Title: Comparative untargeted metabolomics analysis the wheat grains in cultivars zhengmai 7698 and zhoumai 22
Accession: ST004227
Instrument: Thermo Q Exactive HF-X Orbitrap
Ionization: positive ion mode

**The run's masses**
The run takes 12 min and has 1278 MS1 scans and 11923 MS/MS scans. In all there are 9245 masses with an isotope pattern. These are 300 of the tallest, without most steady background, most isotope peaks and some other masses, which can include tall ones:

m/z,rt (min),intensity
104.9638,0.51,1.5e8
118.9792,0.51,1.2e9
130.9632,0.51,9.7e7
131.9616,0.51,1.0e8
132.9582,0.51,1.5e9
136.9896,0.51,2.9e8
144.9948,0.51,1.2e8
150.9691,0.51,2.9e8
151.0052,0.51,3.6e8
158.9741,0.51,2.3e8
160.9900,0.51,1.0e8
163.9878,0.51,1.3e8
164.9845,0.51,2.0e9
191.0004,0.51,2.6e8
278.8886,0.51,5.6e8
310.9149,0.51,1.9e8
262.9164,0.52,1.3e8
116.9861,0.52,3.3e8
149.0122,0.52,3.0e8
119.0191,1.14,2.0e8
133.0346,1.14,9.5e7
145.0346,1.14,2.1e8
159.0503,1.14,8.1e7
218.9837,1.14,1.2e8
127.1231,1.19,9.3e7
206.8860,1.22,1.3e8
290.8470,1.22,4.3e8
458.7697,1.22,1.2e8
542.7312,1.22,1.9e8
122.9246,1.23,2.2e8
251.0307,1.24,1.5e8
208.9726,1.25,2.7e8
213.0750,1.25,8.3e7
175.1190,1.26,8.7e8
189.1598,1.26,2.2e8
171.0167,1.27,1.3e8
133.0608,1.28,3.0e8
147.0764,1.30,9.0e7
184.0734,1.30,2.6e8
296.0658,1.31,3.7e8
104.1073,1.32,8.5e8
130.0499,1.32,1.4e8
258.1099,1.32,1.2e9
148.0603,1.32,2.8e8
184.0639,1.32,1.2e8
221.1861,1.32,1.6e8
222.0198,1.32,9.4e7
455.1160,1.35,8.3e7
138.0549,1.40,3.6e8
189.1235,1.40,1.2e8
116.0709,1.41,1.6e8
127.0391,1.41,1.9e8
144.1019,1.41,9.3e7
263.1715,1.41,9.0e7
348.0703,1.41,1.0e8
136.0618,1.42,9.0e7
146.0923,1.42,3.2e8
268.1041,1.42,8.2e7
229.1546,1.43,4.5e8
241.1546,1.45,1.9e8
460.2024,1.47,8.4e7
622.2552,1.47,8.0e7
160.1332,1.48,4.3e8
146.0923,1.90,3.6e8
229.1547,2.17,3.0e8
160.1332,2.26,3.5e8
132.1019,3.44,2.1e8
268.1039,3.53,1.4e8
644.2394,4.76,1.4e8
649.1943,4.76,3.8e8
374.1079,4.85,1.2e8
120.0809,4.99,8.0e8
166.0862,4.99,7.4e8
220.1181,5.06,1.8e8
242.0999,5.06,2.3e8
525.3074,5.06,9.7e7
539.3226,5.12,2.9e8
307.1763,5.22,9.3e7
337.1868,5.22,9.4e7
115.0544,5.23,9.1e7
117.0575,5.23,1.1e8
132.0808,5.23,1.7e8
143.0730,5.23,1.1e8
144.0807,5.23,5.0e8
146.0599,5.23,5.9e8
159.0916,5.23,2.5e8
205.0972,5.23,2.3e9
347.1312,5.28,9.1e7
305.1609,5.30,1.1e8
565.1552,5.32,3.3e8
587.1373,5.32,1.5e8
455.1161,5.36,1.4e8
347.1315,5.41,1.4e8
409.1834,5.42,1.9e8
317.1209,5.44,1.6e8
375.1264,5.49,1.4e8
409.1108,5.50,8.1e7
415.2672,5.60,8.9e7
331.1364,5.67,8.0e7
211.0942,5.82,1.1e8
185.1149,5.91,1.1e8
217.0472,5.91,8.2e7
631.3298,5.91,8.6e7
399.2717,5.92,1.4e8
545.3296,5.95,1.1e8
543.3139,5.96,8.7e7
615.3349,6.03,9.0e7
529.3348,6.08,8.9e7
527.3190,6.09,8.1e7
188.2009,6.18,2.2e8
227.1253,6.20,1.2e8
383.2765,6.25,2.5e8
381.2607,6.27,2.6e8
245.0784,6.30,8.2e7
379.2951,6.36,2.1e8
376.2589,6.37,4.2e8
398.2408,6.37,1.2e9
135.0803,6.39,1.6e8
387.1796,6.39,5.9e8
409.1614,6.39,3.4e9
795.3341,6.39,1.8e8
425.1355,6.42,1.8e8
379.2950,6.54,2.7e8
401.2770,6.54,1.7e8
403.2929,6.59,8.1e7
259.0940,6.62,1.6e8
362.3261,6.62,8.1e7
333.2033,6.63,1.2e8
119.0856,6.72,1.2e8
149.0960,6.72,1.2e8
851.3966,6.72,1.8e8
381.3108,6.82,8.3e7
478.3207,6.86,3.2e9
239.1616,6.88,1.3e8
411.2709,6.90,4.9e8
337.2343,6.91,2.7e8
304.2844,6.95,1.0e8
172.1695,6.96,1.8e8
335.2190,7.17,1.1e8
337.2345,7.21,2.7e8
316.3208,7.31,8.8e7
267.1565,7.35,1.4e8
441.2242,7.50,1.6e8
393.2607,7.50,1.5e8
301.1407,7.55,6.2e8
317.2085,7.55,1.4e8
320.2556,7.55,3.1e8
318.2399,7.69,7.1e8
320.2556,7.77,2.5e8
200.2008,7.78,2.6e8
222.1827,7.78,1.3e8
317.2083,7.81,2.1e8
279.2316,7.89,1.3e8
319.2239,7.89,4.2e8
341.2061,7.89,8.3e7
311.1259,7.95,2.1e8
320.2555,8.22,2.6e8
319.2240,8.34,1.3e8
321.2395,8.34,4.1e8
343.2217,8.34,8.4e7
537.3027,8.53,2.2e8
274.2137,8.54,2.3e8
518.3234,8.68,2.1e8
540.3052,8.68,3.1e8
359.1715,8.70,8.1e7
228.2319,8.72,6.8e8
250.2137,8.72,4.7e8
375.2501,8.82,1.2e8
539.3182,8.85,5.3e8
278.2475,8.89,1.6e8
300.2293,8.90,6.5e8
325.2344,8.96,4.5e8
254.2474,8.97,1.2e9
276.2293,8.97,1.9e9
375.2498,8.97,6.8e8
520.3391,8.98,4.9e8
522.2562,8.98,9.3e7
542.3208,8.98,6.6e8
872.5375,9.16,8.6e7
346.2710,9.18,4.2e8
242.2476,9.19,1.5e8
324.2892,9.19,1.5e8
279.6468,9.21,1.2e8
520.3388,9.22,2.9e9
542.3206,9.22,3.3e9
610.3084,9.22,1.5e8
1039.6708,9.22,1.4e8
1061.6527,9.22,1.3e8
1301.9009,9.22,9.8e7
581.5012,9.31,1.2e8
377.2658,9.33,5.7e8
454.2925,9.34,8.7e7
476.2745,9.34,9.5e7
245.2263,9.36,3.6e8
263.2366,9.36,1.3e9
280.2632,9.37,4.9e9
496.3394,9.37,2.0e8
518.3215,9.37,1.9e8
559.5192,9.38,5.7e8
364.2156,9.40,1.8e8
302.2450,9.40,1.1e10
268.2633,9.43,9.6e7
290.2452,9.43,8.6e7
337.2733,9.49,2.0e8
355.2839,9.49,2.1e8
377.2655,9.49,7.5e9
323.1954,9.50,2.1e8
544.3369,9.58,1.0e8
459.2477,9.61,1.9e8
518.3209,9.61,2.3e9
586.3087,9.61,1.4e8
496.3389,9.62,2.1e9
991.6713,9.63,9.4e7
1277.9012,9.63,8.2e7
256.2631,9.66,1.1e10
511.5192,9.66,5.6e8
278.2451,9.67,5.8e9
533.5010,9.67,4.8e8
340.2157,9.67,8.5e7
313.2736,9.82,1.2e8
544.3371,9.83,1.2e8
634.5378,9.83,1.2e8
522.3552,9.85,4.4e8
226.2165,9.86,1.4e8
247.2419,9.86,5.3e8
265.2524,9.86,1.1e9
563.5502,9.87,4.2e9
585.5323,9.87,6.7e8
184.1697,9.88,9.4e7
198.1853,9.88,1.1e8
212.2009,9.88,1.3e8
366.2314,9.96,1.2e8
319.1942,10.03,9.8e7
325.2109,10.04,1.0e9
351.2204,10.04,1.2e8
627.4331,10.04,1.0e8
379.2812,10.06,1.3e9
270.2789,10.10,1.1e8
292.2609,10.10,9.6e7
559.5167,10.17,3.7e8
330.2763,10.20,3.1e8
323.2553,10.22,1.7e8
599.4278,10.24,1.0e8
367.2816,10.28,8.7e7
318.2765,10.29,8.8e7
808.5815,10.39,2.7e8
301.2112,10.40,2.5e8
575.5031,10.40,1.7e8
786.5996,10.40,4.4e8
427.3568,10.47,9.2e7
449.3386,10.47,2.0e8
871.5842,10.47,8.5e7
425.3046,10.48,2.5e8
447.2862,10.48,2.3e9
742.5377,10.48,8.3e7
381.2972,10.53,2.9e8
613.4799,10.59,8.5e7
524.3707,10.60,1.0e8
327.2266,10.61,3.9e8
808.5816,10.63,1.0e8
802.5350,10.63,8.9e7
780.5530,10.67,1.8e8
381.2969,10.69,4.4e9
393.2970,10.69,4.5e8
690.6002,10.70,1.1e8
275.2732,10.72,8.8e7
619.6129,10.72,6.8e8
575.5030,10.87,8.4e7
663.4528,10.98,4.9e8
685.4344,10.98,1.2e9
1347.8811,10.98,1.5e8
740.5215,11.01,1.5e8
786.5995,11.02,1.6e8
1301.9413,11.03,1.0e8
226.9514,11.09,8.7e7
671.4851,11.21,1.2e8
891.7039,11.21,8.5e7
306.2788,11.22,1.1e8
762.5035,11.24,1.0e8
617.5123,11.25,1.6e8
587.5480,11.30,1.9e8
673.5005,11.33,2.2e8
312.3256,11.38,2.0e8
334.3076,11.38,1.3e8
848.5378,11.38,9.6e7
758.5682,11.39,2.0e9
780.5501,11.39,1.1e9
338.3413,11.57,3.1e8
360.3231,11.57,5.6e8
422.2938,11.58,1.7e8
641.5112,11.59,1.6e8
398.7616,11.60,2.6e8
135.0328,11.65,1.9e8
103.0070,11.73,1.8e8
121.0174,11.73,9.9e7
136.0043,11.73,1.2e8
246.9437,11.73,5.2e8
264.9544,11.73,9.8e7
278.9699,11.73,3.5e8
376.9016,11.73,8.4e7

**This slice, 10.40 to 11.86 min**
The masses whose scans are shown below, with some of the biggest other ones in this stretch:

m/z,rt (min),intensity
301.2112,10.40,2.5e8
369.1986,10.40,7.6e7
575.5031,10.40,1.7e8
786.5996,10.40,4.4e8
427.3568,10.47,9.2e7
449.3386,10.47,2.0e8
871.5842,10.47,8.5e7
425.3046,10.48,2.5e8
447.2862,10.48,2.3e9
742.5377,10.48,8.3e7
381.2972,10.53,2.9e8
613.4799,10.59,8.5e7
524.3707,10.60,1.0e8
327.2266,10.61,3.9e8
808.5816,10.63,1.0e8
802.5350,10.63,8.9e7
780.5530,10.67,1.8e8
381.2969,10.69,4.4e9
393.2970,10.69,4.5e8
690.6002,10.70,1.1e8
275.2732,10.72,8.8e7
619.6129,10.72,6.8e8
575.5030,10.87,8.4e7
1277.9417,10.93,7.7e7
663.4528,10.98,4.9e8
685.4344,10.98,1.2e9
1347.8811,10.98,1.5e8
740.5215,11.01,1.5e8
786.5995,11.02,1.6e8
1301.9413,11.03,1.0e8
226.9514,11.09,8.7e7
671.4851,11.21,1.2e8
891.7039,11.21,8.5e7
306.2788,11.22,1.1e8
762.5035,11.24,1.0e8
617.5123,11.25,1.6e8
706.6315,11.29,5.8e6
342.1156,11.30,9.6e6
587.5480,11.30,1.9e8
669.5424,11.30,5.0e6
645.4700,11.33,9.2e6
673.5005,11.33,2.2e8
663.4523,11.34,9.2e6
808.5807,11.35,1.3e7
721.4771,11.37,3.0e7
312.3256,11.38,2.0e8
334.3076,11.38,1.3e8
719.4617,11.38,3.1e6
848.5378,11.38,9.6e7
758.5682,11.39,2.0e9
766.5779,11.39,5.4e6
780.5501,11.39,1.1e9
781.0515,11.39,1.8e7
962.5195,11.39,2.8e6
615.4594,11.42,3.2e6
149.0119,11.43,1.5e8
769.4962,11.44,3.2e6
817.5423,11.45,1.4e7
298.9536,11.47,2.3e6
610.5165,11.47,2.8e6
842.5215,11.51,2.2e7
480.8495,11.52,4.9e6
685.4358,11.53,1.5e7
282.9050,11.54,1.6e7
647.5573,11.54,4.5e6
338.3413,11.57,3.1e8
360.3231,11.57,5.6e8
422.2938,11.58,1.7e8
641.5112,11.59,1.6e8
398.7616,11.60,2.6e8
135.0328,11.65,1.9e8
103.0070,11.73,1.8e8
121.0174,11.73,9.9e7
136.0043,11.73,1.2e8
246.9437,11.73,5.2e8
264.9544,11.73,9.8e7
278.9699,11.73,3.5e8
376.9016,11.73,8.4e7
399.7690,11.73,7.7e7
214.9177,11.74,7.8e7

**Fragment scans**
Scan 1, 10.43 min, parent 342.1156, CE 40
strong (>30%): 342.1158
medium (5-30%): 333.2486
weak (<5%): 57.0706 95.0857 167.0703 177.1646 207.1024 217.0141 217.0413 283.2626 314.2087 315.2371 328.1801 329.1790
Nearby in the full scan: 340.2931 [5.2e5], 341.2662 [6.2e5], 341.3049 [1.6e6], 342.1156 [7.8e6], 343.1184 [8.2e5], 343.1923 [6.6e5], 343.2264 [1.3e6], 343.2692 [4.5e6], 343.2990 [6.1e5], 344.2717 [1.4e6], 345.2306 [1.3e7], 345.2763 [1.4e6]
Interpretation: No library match. No confident formula. By mass alone: 95.0857 C7H11+, 57.0706 C4H9+.

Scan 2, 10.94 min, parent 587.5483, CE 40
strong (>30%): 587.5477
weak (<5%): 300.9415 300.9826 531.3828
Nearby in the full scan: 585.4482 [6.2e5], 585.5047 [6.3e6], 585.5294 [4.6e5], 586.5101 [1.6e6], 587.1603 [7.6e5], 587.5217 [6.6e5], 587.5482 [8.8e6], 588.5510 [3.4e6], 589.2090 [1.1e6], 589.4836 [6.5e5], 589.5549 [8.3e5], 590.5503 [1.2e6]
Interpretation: Ion formula C36H72N2NaO2+; adduct and structure open. Another ion of the same compound would help confirm this.

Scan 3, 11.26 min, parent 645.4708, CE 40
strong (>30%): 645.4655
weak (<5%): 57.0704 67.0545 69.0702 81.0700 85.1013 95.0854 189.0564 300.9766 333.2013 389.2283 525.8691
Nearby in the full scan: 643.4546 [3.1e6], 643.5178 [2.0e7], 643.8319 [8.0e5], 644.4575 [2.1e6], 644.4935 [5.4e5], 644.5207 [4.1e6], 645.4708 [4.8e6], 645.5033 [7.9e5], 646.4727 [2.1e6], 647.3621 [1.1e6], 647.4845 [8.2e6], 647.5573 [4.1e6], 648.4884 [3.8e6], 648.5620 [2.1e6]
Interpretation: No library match. No confident formula. By mass alone: 95.0854 C7H11+, 85.1013 C6H13+, 81.0700 C6H9+, 69.0702 C5H9+, 67.0545 C5H7+, 57.0704 C4H9+.

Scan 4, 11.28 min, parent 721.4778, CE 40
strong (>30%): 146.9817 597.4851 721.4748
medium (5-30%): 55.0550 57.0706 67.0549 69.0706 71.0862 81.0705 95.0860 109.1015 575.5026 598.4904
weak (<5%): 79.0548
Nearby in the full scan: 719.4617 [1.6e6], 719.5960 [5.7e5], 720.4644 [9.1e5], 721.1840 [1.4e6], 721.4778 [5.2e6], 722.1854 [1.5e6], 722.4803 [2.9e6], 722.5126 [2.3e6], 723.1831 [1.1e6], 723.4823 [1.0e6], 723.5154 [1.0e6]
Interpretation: Ion formula probably C39H71NaO8P+. Another ion of the same compound would help confirm this. Confidence 0.70.
Fragment ions:
55.0550: C4H7+
57.0706: C4H9+
67.0549: C5H7+
69.0706: C5H9+
71.0862: C5H11+
79.0548: C6H7+
81.0705: C6H9+
95.0860: C7H11+
109.1015: C8H13+
146.9817: C2H5NaO4P+
597.4851: C37H66NaO4+
721.4748: C39H71NaO8P+ precursor

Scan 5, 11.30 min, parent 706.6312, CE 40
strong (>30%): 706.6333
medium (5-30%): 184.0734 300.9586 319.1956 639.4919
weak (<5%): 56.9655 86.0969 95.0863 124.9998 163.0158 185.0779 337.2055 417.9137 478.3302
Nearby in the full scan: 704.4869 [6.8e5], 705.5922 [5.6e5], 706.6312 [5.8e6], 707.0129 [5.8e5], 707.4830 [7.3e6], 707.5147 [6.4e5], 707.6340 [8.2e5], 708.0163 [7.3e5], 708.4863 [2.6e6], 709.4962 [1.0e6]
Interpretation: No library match. No confident formula. By mass alone: 95.0863 C7H11+, 86.0969 C5H12N+.

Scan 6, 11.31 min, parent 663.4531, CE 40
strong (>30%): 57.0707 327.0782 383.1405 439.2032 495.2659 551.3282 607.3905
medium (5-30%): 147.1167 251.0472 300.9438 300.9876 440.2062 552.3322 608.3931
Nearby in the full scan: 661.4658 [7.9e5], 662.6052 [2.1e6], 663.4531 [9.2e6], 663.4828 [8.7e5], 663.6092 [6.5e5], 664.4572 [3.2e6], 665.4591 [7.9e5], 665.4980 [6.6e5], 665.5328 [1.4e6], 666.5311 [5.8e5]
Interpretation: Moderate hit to Tris(2,4-di-tert-butylphenyl)phosphate, CC(C)(C)c1ccc(OP(=O)(Oc2ccc(C(C)(C)C)cc2C(C)(C)C)Oc2ccc(C(C)(C)C)cc2C(C)(C)C)c(C(C)(C)C)c1; C42H63O4P as [M+H]+. The formula is firmer than the structure. Class: Organic acids and derivatives / Organic phosphoric acids and derivatives.
Fragment ions:
327.0782: C18H16O4P+
383.1405: C22H24O4P+
439.2032: C26H32O4P+
495.2659: C30H40O4P+
551.3282: C34H48O4P+
607.3905: C38H56O4P+ (C4H8 lost)

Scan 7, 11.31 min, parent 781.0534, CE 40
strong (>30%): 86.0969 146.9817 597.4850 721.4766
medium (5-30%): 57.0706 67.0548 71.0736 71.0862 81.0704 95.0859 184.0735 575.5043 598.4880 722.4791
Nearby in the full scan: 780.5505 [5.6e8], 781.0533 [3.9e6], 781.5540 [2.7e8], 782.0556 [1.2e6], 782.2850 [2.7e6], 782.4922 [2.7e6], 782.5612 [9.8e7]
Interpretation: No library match. No confident formula. By mass alone: 95.0859 C7H11+, 86.0969 C5H12N+, 81.0704 C6H9+, 71.0862 C5H11+, 67.0548 C5H7+, 57.0706 C4H9+. The spectrum may be mixed.

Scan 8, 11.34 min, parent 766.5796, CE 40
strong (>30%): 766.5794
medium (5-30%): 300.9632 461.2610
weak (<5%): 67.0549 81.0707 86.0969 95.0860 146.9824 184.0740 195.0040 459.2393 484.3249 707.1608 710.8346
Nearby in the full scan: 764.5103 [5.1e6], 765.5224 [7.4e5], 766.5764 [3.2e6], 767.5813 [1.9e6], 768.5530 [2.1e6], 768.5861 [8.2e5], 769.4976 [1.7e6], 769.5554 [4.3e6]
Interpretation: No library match. No confident formula. By mass alone: 95.0860 C7H11+, 86.0969 C5H12N+, 81.0707 C6H9+, 67.0549 C5H7+.

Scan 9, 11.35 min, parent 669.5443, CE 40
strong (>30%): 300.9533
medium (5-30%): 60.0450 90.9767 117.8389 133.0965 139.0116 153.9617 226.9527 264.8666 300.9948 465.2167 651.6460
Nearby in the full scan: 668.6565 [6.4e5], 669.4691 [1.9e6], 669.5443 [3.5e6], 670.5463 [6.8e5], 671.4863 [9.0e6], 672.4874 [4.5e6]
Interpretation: Likely inorganic or metal-containing ion. Confidence 0.65.

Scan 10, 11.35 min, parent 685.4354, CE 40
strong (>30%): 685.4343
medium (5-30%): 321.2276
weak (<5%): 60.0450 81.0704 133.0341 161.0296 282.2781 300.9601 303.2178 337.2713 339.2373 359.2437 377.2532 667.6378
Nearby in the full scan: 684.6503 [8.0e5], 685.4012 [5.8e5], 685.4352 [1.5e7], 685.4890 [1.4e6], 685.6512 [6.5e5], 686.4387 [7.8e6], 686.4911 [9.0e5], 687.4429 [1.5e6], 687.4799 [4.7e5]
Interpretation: Ion formula C42H63NaO4P+; adduct and structure open. Another ion of the same compound would help confirm this.

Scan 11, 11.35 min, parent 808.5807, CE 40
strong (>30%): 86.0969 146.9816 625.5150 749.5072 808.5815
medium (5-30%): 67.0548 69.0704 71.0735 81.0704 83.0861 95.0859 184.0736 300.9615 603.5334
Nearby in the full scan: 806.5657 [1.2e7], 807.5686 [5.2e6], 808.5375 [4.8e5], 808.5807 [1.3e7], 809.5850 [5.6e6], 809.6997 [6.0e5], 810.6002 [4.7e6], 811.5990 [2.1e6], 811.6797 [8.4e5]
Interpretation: Ion formula probably C44H84NNaO8P+. Confidence 0.77. Class: Glycerophospholipids.
Fragment ions:
67.0548: C5H7+
69.0704: C5H9+
81.0704: C6H9+
83.0861: C6H11+
86.0969: C5H12N+
95.0859: C7H11+
146.9816: C2H5NaO4P+
808.5815: C44H84NNaO8P+ precursor

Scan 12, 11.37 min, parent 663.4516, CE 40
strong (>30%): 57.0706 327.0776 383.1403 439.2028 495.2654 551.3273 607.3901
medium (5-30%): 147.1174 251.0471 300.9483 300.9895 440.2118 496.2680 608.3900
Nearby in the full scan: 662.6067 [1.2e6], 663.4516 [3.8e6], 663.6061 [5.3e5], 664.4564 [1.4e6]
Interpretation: Tentative: Tris(2,4-di-tert-butylphenyl)phosphate (C42H63O4P, [M+H]+), CC(C)(C)c1ccc(OP(=O)(Oc2ccc(C(C)(C)C)cc2C(C)(C)C)Oc2ccc(C(C)(C)C)cc2C(C)(C)C)c(C(C)(C)C)c1, or a close isomer. Class: Organic acids and derivatives > Organic phosphoric acids and derivatives.
Fragment ions:
327.0776: C18H16O4P+
383.1403: C22H24O4P+
439.2028: C26H32O4P+
495.2654: C30H40O4P+
551.3273: C34H48O4P+
607.3901: C38H56O4P+ (C4H8 lost)

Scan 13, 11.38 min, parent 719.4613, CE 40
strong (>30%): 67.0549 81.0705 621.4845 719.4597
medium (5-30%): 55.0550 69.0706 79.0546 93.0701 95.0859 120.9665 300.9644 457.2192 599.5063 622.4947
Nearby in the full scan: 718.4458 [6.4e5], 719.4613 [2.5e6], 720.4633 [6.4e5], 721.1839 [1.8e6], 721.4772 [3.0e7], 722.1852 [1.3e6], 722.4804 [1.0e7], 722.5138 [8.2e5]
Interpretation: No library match. No confident formula. Neutral losses: H3PO4 to 621.4845. By mass alone: 95.0859 C7H11+, 93.0701 C7H9+, 81.0705 C6H9+, 79.0546 C6H7+, 69.0706 C5H9+, 67.0549 C5H7+, 55.0550 C4H7+.

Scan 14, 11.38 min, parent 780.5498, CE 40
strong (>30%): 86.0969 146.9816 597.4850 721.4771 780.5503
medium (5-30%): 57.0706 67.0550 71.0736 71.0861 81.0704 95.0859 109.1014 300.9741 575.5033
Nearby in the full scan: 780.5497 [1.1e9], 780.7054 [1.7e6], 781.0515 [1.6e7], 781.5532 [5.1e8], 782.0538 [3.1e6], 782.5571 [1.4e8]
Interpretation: Ion formula C42H80NNaO8P+; adduct and structure open. Confidence 0.96. Class: Glycerophospholipids.
Fragment ions:
57.0706: C4H9+
67.0550: C5H7+
71.0861: C5H11+
81.0704: C6H9+
86.0969: C5H12N+
95.0859: C7H11+
109.1014: C8H13+
146.9816: C2H5NaO4P+
721.4771: C39H71NaO8P+ (C3H9N lost)
780.5503: C42H80NNaO8P+ precursor

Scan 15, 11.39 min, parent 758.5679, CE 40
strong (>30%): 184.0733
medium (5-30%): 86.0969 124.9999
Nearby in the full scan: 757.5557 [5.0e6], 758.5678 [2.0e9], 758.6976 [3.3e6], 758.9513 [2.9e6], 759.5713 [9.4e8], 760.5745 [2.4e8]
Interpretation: phosphatidylcholine; PC 34:2; C42H80NO8P; [M+H]+. Only the total of carbons and double bonds is known.
Fragment ions:
86.0969: C5H12N+
124.9999: C2H6O4P+
184.0733: C5H15NO4P+

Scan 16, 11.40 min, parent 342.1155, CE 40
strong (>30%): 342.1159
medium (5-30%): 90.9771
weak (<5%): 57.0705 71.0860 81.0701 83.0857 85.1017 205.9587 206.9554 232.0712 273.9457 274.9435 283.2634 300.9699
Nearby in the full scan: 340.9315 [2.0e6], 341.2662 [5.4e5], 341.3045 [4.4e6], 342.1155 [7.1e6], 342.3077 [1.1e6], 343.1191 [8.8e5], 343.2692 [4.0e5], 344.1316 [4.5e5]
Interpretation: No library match. No confident formula. By mass alone: 85.1017 C6H13+, 83.0857 C6H11+, 81.0701 C6H9+, 71.0860 C5H11+, 57.0705 C4H9+.

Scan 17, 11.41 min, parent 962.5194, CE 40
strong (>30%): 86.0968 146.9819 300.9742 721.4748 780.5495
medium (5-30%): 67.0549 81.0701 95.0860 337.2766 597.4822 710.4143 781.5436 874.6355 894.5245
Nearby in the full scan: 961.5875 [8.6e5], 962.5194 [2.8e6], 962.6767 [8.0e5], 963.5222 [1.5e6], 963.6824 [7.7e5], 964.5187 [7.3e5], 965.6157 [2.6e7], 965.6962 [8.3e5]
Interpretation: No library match. No confident formula. By mass alone: 95.0860 C7H11+, 86.0968 C5H12N+, 81.0701 C6H9+, 67.0549 C5H7+.

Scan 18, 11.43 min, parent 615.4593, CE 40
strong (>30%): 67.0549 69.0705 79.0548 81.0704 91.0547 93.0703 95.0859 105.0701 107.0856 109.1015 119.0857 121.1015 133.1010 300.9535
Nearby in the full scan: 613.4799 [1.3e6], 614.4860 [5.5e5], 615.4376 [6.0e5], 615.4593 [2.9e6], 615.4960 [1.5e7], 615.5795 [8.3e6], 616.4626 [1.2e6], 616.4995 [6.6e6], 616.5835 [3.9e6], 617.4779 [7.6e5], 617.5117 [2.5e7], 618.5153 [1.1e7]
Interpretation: Ion formula probably C36H64NaO6+. This spectrum alone may not be enough to confirm it. Confidence 0.56. The spectrum may be mixed.
Fragment ions:
67.0549: C5H7+
69.0705: C5H9+
79.0548: C6H7+
81.0704: C6H9+
91.0547: C7H7+
93.0703: C7H9+
95.0859: C7H11+
105.0701: C8H9+
107.0856: C8H11+
109.1015: C8H13+
119.0857: C9H11+
121.1015: C9H13+
133.1010: C10H13+

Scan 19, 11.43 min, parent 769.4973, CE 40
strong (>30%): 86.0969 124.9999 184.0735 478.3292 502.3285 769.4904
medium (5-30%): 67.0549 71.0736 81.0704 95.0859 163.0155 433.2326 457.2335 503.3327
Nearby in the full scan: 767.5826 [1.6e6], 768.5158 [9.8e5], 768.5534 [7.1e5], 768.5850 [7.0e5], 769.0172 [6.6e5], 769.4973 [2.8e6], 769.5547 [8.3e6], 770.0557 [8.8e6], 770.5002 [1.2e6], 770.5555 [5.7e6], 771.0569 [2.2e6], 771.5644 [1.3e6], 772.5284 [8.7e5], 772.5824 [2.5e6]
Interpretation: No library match. No confident formula. By mass alone: 95.0859 C7H11+, 86.0969 C5H12N+, 81.0704 C6H9+, 67.0549 C5H7+. The spectrum may be mixed.

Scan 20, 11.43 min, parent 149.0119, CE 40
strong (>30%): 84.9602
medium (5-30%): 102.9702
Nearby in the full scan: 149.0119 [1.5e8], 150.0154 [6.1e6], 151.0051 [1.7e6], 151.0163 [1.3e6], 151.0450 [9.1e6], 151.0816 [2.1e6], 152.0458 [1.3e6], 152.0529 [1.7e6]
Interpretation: Likely inorganic or metal-containing ion. Confidence 0.65.

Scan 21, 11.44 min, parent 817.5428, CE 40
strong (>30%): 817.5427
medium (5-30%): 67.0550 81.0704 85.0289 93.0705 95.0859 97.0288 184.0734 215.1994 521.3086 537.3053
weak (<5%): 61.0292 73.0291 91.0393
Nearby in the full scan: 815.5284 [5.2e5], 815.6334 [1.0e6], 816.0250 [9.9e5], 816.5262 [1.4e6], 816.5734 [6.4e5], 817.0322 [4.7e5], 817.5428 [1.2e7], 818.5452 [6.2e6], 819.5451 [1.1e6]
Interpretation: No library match. No confident formula. By mass alone: 97.0288 C5H5O2+, 95.0859 C7H11+, 93.0705 C7H9+, 91.0393 C3H7O3+, 85.0289 C4H5O2+, 81.0704 C6H9+, 73.0291 C3H5O2+, 67.0550 C5H7+, 61.0292 C2H5O2+.

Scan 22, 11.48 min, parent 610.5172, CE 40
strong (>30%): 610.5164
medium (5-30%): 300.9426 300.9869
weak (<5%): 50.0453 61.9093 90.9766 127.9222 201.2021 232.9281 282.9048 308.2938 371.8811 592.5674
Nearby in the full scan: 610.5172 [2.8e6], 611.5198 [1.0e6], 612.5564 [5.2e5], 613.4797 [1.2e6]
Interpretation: Likely inorganic or metal-containing ion. Confidence 0.65.

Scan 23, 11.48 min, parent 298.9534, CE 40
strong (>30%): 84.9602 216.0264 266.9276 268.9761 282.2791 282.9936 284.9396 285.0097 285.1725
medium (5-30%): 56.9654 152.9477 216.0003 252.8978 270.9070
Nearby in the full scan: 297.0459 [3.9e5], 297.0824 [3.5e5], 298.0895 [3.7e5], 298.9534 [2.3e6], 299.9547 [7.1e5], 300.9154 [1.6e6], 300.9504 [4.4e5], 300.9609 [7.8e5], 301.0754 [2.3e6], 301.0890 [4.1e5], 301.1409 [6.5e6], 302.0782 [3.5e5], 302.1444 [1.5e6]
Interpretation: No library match. No confident formula. Neutral losses: CH4O to 266.9276.

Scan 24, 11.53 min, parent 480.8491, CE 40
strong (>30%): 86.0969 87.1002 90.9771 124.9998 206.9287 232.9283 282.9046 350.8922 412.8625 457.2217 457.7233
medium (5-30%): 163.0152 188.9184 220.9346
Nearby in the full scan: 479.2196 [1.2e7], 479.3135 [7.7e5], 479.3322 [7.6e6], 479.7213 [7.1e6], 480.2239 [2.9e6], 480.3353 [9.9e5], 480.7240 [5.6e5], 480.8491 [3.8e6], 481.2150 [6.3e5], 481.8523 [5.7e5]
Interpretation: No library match. No confident formula. By mass alone: 86.0969 C5H12N+. The spectrum may be mixed.

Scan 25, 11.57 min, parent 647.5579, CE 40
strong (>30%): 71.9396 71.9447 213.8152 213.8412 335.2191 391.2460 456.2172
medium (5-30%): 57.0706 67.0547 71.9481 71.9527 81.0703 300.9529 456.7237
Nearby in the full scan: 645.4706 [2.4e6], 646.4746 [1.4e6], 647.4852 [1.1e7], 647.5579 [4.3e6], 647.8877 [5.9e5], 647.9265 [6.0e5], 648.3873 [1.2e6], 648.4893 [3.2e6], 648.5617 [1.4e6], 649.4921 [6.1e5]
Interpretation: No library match. No confident formula. By mass alone: 81.0703 C6H9+, 67.0547 C5H7+, 57.0706 C4H9+. The spectrum may be mixed.

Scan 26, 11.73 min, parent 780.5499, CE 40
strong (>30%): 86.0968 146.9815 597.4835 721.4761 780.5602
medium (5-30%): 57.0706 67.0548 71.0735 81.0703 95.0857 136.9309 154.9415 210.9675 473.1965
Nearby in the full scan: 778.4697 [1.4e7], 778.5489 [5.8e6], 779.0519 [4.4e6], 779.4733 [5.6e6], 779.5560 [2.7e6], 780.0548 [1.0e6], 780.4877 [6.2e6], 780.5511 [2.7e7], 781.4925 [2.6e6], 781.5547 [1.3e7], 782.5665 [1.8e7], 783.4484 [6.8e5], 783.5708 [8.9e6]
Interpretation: This mass peaks at the same time as that of scan 15, and together they fit one molecule, C42H80NO8P, as [M+H]+ there and [M+Na]+ here. That would make the ion C42H80NNaO8P+.
Fragment ions:
57.0706: C4H9+
67.0548: C5H7+
81.0703: C6H9+
86.0968: C5H12N+
95.0857: C7H11+
146.9815: C2H5NaO4P+
780.5602: C42H80NNaO8P+ precursor

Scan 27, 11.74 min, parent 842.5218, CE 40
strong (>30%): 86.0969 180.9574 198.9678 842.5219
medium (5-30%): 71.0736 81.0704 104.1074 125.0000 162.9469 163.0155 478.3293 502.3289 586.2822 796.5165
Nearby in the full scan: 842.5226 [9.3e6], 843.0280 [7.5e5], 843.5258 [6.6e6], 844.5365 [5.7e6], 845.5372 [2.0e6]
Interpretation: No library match. No confident formula. Neutral losses: CH2O2 to 796.5165. By mass alone: 104.1074 C5H14NO+, 86.0969 C5H12N+, 81.0704 C6H9+.

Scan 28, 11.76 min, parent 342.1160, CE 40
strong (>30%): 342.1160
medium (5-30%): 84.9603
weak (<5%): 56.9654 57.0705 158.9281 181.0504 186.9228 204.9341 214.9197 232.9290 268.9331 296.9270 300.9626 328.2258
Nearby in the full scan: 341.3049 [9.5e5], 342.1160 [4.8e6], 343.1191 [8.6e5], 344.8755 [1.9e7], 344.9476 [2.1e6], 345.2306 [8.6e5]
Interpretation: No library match. No confident formula. By mass alone: 57.0705 C4H9+.

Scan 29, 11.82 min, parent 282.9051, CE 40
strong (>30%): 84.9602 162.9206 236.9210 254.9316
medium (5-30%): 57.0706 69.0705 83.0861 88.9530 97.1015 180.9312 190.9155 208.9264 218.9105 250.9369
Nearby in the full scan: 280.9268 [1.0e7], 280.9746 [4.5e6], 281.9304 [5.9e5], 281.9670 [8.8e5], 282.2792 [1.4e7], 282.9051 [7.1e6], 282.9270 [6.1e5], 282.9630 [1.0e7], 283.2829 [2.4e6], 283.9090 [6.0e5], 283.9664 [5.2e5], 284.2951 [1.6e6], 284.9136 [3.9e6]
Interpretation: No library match. No confident formula. By mass alone: 69.0705 C5H9+, 57.0706 C4H9+. The spectrum may be mixed.

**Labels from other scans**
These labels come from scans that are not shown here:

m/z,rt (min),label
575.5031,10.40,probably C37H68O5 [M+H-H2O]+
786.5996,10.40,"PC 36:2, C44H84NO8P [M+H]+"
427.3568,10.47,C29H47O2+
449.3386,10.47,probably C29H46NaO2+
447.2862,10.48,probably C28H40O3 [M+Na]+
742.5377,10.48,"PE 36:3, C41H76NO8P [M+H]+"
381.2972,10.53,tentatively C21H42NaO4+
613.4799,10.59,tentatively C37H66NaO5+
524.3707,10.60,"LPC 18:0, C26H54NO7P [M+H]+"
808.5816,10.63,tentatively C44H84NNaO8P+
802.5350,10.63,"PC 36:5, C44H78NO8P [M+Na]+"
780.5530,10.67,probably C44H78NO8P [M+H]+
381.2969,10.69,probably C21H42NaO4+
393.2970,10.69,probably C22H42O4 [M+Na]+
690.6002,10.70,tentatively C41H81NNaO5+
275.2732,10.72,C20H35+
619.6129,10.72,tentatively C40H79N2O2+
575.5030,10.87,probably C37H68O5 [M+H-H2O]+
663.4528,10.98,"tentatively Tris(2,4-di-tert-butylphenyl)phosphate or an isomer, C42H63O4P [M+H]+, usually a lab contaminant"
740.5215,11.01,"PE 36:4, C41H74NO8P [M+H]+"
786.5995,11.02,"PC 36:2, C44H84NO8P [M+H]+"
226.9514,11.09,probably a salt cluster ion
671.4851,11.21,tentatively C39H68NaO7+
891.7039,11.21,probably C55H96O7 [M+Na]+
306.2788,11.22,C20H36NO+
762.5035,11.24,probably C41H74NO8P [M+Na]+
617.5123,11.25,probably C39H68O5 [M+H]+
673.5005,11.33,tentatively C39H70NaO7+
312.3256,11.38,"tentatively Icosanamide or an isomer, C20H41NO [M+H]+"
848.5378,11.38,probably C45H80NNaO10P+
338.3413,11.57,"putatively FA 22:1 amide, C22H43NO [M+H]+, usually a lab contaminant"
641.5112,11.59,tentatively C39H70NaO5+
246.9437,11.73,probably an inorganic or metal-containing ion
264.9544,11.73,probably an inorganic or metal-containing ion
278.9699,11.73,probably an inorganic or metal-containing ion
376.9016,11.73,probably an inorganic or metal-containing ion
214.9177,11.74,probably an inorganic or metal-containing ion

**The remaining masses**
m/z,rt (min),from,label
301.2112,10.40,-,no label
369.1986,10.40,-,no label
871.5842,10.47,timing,probably [2M+Na]+ of the molecule that gives 447.2862 (C28H40O3)
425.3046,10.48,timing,probably [M+H]+ of the molecule that gives 447.2862 (C28H40O3)
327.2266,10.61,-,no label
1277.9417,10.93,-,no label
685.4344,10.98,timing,"probably [M+Na]+ of the molecule that gives 663.4528 (tentatively Tris(2,4-di-tert-butylphenyl)phosphate or an isomer), usually a lab contaminant"
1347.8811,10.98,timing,"probably [2M+Na]+ of the molecule that gives 663.4528 (tentatively Tris(2,4-di-tert-butylphenyl)phosphate or an isomer), usually a lab contaminant"
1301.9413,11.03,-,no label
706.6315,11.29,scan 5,no label
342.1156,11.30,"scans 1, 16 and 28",no label
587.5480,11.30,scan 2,probably C36H72N2NaO2+
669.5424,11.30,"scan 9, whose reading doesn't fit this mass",no label
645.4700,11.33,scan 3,no label
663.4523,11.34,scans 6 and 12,"tentatively Tris(2,4-di-tert-butylphenyl)phosphate or an isomer, C42H63O4P [M+H]+, usually a lab contaminant"
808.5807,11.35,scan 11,tentatively C44H84NNaO8P+
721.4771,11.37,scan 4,tentatively C39H71NaO8P+
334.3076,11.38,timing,probably [M+Na]+ of the molecule that gives 312.3256 (tentatively Icosanamide or an isomer)
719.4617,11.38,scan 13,no label
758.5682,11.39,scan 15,"PC 34:2, C42H80NO8P [M+H]+"
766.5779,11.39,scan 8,no label
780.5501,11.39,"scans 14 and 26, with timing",probably [M+Na]+ of the molecule that gives 758.5682 (PC 34:2)
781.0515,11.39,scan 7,no label
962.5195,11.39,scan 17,no label
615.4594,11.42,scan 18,tentatively C36H64NaO6+ (the spectrum may be mixed)
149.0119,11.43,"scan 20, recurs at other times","probably an inorganic or metal-containing ion (perhaps background, or a peak's tail)"
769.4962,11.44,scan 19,no label
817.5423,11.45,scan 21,no label
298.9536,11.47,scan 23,no label
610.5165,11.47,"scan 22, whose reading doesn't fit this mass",no label
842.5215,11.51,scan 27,no label
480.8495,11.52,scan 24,no label
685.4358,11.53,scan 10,probably C42H63NaO4P+
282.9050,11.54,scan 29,no label
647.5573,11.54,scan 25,no label
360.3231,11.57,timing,"probably [M+Na]+ of the molecule that gives 338.3413 (putatively FA 22:1 amide), usually a lab contaminant"
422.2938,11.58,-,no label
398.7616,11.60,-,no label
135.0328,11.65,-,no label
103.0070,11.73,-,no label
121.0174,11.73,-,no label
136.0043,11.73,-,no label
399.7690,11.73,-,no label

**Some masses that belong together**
- At 10.48 min, 3 masses probably come from one molecule, C28H40O3: 447.2862 [M+Na]+, 425.3046 [M+H]+ and 871.5842 [2M+Na]+.
- At 10.98 min, 3 masses probably come from one molecule, tentatively Tris(2,4-di-tert-butylphenyl)phosphate or an isomer (C42H63O4P), usually a lab contaminant: 663.4528 [M+H]+, 685.4344 [M+Na]+ and 1347.8811 [2M+Na]+.
- At 11.38 min, 2 masses probably come from one molecule, tentatively Icosanamide or an isomer (C20H41NO): 312.3256 [M+H]+ and 334.3076 [M+Na]+.
- At 11.39 min, 2 masses probably come from one molecule, PC 34:2 (C42H80NO8P): 758.5682 [M+H]+ and 780.5501 [M+Na]+.
- At 11.57 min, 2 masses probably come from one molecule, putatively FA 22:1 amide (C22H43NO), usually a lab contaminant: 338.3413 [M+H]+ and 360.3231 [M+Na]+.